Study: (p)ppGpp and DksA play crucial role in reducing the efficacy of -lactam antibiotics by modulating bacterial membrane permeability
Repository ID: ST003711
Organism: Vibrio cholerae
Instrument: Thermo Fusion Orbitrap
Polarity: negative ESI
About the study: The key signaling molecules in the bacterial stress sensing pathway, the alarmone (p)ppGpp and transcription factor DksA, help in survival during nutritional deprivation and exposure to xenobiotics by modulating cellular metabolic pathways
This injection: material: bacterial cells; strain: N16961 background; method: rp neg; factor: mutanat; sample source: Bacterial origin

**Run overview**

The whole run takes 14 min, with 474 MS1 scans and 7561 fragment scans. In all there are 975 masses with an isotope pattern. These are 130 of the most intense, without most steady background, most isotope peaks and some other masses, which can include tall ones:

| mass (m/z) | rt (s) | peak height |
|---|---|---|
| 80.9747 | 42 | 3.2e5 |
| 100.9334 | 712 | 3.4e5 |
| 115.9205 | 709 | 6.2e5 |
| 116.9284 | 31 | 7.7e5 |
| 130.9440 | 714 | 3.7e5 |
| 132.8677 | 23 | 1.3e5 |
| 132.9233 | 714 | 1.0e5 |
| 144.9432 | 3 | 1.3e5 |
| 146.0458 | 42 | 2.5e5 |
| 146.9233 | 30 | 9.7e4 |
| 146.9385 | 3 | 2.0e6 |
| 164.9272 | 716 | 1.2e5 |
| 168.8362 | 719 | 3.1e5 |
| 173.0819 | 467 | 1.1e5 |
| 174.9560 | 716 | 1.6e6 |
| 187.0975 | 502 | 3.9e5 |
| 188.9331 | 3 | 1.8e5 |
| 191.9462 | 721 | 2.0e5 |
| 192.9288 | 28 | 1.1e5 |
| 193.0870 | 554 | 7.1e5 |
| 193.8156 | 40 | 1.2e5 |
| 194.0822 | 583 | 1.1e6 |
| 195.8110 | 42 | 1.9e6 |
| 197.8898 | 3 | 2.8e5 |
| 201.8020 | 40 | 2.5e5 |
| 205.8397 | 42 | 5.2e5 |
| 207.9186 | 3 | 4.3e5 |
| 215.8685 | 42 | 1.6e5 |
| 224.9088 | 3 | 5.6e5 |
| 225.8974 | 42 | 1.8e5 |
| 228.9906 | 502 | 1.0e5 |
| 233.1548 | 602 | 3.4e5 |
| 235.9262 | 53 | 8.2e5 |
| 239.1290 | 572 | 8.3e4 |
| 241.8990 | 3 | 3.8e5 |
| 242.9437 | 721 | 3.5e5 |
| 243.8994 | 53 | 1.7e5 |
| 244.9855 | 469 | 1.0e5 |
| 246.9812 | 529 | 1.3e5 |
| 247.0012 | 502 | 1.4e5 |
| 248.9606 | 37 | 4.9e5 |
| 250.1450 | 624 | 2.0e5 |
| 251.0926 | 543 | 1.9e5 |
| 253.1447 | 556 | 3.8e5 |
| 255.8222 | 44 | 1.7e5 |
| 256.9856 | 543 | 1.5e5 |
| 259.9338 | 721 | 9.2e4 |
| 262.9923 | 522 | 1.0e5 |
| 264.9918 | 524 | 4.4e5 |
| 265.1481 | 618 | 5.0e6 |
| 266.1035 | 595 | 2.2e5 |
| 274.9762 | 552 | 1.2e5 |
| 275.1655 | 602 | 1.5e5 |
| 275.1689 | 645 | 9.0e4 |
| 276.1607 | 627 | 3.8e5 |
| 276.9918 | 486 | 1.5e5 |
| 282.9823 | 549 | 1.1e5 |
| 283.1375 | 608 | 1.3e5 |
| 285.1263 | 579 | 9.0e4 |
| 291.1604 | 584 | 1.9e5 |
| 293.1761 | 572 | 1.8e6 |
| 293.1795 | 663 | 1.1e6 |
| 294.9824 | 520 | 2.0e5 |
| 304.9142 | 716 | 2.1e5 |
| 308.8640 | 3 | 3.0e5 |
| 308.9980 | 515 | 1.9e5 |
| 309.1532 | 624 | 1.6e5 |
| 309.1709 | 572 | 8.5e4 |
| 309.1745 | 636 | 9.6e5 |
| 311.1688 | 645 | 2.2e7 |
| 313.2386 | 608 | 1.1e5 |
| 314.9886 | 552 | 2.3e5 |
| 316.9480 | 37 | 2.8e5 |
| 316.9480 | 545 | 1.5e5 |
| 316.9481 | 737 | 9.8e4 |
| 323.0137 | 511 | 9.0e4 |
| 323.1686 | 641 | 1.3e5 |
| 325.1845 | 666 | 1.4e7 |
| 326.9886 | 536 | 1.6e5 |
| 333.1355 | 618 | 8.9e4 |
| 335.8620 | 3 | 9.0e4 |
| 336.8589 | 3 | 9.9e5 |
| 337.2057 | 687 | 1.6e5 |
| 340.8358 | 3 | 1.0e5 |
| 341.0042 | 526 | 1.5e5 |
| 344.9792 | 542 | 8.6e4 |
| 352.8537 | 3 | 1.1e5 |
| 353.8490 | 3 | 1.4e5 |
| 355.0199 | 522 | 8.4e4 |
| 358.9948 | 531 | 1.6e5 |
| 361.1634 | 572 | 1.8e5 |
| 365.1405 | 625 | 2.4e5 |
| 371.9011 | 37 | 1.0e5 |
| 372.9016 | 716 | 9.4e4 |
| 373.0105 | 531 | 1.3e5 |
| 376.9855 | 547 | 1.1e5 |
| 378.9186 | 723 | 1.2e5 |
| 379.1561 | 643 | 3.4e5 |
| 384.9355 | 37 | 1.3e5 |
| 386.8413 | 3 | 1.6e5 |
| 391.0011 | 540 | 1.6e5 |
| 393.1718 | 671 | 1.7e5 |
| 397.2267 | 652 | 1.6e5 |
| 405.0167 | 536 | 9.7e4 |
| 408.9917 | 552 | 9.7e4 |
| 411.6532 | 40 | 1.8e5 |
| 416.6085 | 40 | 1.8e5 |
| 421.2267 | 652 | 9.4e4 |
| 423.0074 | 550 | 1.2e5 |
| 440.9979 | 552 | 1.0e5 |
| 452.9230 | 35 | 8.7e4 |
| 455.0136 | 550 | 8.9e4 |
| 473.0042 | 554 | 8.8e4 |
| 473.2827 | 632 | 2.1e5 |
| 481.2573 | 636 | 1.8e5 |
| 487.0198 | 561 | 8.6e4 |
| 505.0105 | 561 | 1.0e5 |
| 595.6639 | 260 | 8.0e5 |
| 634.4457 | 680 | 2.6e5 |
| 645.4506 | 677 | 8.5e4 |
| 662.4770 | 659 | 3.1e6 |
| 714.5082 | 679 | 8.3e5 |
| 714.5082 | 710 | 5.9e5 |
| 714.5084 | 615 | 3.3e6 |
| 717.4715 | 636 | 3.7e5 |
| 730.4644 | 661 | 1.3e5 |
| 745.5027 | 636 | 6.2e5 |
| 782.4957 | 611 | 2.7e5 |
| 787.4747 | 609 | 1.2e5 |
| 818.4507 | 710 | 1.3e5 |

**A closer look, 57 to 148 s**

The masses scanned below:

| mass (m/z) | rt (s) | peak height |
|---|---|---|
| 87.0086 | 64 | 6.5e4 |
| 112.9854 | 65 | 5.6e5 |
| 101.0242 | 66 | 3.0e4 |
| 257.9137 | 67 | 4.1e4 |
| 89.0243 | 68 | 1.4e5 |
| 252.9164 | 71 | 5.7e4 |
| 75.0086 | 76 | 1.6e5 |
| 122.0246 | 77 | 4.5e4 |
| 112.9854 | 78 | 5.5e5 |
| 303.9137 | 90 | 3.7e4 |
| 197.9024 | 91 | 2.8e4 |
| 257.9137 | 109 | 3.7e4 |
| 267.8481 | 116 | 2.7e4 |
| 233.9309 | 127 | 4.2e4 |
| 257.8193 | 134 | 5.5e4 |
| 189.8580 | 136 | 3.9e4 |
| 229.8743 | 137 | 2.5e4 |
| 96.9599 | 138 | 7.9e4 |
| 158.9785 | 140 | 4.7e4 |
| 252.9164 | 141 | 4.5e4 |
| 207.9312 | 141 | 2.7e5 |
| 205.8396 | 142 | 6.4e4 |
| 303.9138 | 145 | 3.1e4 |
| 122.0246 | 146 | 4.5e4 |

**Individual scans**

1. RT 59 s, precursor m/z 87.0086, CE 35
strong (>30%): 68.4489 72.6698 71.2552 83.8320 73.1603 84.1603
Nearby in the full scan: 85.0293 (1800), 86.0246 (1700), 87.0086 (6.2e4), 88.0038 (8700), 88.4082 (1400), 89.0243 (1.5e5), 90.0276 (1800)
Ion formula probably C3H3O3-. Another ion of the same compound would help confirm this. Much of the strong signal is not assigned to this ion.

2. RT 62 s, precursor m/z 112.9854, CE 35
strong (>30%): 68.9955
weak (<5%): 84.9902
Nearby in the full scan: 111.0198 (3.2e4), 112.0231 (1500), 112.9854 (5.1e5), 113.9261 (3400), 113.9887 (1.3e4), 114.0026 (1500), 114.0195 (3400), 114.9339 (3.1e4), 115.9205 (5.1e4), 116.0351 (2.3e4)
Likely Trifluoroacetic acid, O=C(O)C(F)(F)F (C2HF3O2, [M-H]-). Confidence 0.77. Likely class: Carboxylic acids and derivatives. A better scan would help confirm this.
Possible structures for C2HF3O2 [M-H]- (probability):
Trifluoroacetic acid, O=C(O)C(F)(F)F (77%)
none of these (23%)
Annotated peaks:
68.9955 = CF3- (CO2 lost)

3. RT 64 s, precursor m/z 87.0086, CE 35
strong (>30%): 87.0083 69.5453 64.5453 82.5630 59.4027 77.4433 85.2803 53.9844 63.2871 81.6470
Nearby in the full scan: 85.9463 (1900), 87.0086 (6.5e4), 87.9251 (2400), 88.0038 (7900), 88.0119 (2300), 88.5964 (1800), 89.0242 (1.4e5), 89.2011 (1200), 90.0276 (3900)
Ion formula probably C3H3O3-. Another ion of the same compound would help confirm this. Much of the strong signal is not assigned to this ion.

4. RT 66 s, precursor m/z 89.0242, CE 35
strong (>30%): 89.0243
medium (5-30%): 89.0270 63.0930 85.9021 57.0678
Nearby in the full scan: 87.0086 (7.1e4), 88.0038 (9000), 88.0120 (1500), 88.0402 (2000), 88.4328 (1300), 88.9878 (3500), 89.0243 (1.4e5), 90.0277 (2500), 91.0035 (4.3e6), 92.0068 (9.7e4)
Ion formula probably C3H5O3-. A better scan would help confirm this.

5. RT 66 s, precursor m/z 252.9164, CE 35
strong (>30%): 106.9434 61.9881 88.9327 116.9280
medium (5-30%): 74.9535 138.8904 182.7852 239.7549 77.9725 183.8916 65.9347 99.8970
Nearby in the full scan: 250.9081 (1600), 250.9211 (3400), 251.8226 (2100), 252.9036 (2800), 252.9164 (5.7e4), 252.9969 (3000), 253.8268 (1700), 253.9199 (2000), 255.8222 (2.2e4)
Reads as inorganic or metal-containing ion. Confidence 0.80.

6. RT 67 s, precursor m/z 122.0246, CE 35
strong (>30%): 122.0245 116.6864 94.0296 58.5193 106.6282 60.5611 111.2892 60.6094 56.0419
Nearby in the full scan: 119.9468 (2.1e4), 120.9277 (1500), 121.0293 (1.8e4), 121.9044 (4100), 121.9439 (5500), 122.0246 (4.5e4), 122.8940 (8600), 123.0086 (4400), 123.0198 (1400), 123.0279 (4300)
Ion formula probably C6H4NO2-. A better scan would help confirm this. Much of the strong signal is not assigned to this ion.

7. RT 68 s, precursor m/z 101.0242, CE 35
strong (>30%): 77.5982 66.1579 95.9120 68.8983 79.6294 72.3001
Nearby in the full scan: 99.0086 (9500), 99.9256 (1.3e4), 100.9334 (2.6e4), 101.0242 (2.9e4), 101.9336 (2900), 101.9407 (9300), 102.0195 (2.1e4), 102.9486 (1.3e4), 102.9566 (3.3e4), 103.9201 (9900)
Ion formula probably C4H5O3-. Possibly formed in the source. Much of the strong signal is not assigned to this ion.

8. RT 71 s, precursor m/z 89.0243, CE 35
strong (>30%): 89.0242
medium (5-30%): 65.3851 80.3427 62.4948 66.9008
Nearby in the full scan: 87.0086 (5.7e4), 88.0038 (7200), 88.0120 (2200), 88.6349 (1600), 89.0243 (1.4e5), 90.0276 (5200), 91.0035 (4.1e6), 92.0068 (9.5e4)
Ion formula probably C3H5O3-. A better scan would help confirm this.

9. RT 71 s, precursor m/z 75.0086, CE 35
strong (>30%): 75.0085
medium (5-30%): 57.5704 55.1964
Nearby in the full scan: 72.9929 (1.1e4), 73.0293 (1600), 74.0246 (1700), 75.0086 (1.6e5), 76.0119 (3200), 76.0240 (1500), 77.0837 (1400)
The ion is C2H3O3-. A better scan would help confirm this.

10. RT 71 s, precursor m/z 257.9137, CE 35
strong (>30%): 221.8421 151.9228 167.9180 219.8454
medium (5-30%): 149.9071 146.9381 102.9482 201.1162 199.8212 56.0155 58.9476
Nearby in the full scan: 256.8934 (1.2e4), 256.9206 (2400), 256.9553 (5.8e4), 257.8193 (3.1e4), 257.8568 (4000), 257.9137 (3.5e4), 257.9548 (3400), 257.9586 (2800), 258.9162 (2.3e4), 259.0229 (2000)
Reads as inorganic or metal-containing ion. Confidence 0.80. The spectrum may be mixed.

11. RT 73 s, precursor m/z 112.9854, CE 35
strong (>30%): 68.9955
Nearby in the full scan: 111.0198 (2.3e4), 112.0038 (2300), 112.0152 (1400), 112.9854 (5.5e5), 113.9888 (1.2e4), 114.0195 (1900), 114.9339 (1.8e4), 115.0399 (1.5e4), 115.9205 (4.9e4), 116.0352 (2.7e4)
Tentatively Trifluoroacetic acid, O=C(O)C(F)(F)F (C2HF3O2, [M-H]-). Confidence 0.60. Likely class: Carboxylic acids and derivatives.
Possible structures for C2HF3O2 [M-H]- (probability):
Trifluoroacetic acid, O=C(O)C(F)(F)F (60%)
none of these (40%)
Annotated peaks:
68.9955 = CF3- (CO2 lost)

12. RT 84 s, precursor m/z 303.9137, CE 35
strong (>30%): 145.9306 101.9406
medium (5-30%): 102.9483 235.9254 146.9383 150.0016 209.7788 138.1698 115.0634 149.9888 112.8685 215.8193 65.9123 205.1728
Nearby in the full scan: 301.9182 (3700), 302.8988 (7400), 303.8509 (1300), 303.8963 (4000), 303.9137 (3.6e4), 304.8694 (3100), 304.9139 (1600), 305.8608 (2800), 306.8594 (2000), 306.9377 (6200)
Reads as inorganic or metal-containing ion. Confidence 0.80.

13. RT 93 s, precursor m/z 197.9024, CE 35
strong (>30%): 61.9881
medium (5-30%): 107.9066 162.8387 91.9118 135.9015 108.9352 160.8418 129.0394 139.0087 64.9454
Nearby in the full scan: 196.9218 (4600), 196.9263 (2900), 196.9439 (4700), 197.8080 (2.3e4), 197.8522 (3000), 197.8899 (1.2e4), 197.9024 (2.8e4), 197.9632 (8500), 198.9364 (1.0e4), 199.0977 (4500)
Reads as inorganic or metal-containing ion. Confidence 0.80. The spectrum may be mixed.

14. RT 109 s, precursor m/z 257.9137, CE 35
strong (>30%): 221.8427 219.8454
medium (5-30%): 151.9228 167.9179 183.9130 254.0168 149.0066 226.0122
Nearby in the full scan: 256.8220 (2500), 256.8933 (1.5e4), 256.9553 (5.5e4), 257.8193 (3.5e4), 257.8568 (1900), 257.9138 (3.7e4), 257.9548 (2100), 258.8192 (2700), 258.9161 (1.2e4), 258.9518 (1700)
Reads as inorganic or metal-containing ion. Confidence 0.80. The spectrum may be mixed.

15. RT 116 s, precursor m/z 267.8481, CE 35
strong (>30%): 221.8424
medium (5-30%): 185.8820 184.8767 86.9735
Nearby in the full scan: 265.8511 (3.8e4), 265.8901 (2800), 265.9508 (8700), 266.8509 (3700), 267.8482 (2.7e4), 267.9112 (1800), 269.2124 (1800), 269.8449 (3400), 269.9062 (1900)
Reads as inorganic or metal-containing ion. Confidence 0.65.

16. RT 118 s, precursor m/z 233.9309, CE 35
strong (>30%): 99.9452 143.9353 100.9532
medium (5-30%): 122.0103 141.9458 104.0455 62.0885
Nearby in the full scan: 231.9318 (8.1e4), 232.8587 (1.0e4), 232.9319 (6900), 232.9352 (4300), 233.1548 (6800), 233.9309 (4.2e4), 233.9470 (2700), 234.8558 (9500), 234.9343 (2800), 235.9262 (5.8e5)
Reads as inorganic or metal-containing ion. Confidence 0.80.

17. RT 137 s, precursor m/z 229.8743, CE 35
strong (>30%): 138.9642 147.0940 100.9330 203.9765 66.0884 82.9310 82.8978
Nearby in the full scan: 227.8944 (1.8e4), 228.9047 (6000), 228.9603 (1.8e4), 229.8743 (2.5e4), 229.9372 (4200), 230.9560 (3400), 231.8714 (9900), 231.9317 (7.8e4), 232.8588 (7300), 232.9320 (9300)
Reads as inorganic or metal-containing ion. Confidence 0.65.

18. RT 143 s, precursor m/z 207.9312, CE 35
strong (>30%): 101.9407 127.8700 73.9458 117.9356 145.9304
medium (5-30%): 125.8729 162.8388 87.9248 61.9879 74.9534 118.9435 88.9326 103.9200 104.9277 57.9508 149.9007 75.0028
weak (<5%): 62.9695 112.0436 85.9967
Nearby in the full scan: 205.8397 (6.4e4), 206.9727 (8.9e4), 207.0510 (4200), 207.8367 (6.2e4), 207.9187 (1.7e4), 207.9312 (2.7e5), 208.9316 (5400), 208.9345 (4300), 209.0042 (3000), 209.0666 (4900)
Reads as inorganic or metal-containing ion. Confidence 0.80.

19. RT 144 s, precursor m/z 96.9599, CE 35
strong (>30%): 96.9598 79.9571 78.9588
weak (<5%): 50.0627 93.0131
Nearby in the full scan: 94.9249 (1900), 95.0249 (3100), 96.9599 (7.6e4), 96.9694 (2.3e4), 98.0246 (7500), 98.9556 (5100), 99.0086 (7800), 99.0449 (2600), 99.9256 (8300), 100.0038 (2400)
Reads as inorganic or metal-containing ion. Confidence 0.65.

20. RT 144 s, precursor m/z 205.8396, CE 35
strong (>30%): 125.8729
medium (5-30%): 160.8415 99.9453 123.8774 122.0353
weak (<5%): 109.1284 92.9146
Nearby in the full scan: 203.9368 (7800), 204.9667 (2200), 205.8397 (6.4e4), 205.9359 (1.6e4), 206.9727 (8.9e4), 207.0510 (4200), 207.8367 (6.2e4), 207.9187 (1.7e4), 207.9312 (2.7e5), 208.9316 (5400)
Reads as inorganic or metal-containing ion. Confidence 0.80.

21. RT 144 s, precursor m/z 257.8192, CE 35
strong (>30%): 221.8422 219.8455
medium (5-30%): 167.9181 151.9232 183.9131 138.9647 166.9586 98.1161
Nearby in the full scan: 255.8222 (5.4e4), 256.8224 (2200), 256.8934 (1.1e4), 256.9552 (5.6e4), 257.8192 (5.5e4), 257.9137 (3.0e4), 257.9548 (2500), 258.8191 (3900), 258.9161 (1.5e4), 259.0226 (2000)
Reads as inorganic or metal-containing ion. Confidence 0.80.

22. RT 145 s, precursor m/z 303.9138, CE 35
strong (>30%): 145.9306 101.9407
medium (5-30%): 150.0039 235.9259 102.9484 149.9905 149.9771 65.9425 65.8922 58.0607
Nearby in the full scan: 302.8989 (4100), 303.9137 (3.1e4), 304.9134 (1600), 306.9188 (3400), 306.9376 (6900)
Reads as inorganic or metal-containing ion. Confidence 0.80.

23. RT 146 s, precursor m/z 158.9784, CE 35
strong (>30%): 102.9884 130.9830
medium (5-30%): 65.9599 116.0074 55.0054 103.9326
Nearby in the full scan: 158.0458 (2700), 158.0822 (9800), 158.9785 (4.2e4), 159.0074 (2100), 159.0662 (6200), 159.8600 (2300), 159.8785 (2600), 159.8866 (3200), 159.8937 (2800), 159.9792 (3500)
Likely magnesium adduct ion: MgC3H3O6-. A better scan would help confirm this. Confidence 0.84.

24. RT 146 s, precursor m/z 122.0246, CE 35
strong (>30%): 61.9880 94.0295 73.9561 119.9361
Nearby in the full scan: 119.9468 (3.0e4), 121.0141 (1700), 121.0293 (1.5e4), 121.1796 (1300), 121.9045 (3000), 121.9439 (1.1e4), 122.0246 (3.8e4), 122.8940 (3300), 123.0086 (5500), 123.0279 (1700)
Reads as inorganic or metal-containing ion. Confidence 0.65.

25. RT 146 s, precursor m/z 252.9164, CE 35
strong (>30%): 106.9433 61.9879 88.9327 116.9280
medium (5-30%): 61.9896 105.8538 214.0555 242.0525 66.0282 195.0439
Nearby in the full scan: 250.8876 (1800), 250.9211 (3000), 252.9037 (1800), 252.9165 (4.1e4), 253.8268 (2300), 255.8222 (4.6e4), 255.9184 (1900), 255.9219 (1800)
Reads as inorganic or metal-containing ion. Confidence 0.80.

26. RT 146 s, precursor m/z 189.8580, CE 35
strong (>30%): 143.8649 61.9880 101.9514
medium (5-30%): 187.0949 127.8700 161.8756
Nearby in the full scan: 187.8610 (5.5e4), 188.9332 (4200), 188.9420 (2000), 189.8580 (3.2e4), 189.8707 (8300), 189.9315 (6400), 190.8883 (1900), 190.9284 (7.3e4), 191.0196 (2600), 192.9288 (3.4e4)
Reads as inorganic or metal-containing ion. Confidence 0.80.

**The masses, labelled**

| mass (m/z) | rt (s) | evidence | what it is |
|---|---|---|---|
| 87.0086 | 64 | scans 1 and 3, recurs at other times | tentatively C3H3O3- (the spectrum may be mixed) (perhaps background, or a peak's tail) |
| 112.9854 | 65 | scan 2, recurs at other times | likely Trifluoroacetic acid, C2HF3O2 [M-H]-, usually a lab contaminant (perhaps background, or a peak's tail) |
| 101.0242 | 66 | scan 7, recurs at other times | tentatively C4H5O3- (the spectrum may be mixed) (perhaps background, or a peak's tail) |
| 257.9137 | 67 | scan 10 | probably an inorganic or metal-containing ion |
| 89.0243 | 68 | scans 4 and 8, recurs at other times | tentatively C3H5O3- (perhaps background, or a peak's tail) |
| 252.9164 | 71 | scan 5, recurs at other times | probably an inorganic or metal-containing ion (perhaps background, or a peak's tail) |
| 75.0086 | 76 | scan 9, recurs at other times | probably C2H3O3- (perhaps background, or a peak's tail) |
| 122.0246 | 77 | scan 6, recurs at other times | tentatively C6H4NO2- (the spectrum may be mixed) (perhaps background, or a peak's tail) |
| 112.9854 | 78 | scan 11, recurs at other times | tentatively Trifluoroacetic acid, C2HF3O2 [M-H]-, usually a lab contaminant (perhaps background, or a peak's tail) |
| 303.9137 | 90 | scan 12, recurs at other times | probably an inorganic or metal-containing ion (perhaps background, or a peak's tail) |
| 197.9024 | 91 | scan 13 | probably an inorganic or metal-containing ion |
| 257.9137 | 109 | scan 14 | probably an inorganic or metal-containing ion |
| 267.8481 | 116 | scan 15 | probably an inorganic or metal-containing ion |
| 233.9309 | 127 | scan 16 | probably an inorganic or metal-containing ion |
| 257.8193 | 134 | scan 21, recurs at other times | probably an inorganic or metal-containing ion (perhaps background, or a peak's tail) |
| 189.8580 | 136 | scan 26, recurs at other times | probably an inorganic or metal-containing ion (perhaps background, or a peak's tail) |
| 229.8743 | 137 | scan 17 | probably an inorganic or metal-containing ion |
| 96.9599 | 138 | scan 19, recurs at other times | probably an inorganic or metal-containing ion (perhaps background, or a peak's tail) |
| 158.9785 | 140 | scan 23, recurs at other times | probably a magnesium adduct ion (perhaps background, or a peak's tail) |
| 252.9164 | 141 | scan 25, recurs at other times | probably an inorganic or metal-containing ion (perhaps background, or a peak's tail) |
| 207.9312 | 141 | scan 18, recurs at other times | probably an inorganic or metal-containing ion (perhaps background, or a peak's tail) |
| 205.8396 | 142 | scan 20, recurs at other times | probably an inorganic or metal-containing ion (perhaps background, or a peak's tail) |
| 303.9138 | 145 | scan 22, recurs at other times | probably an inorganic or metal-containing ion (perhaps background, or a peak's tail) |
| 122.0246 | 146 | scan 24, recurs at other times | probably an inorganic or metal-containing ion (perhaps background, or a peak's tail) |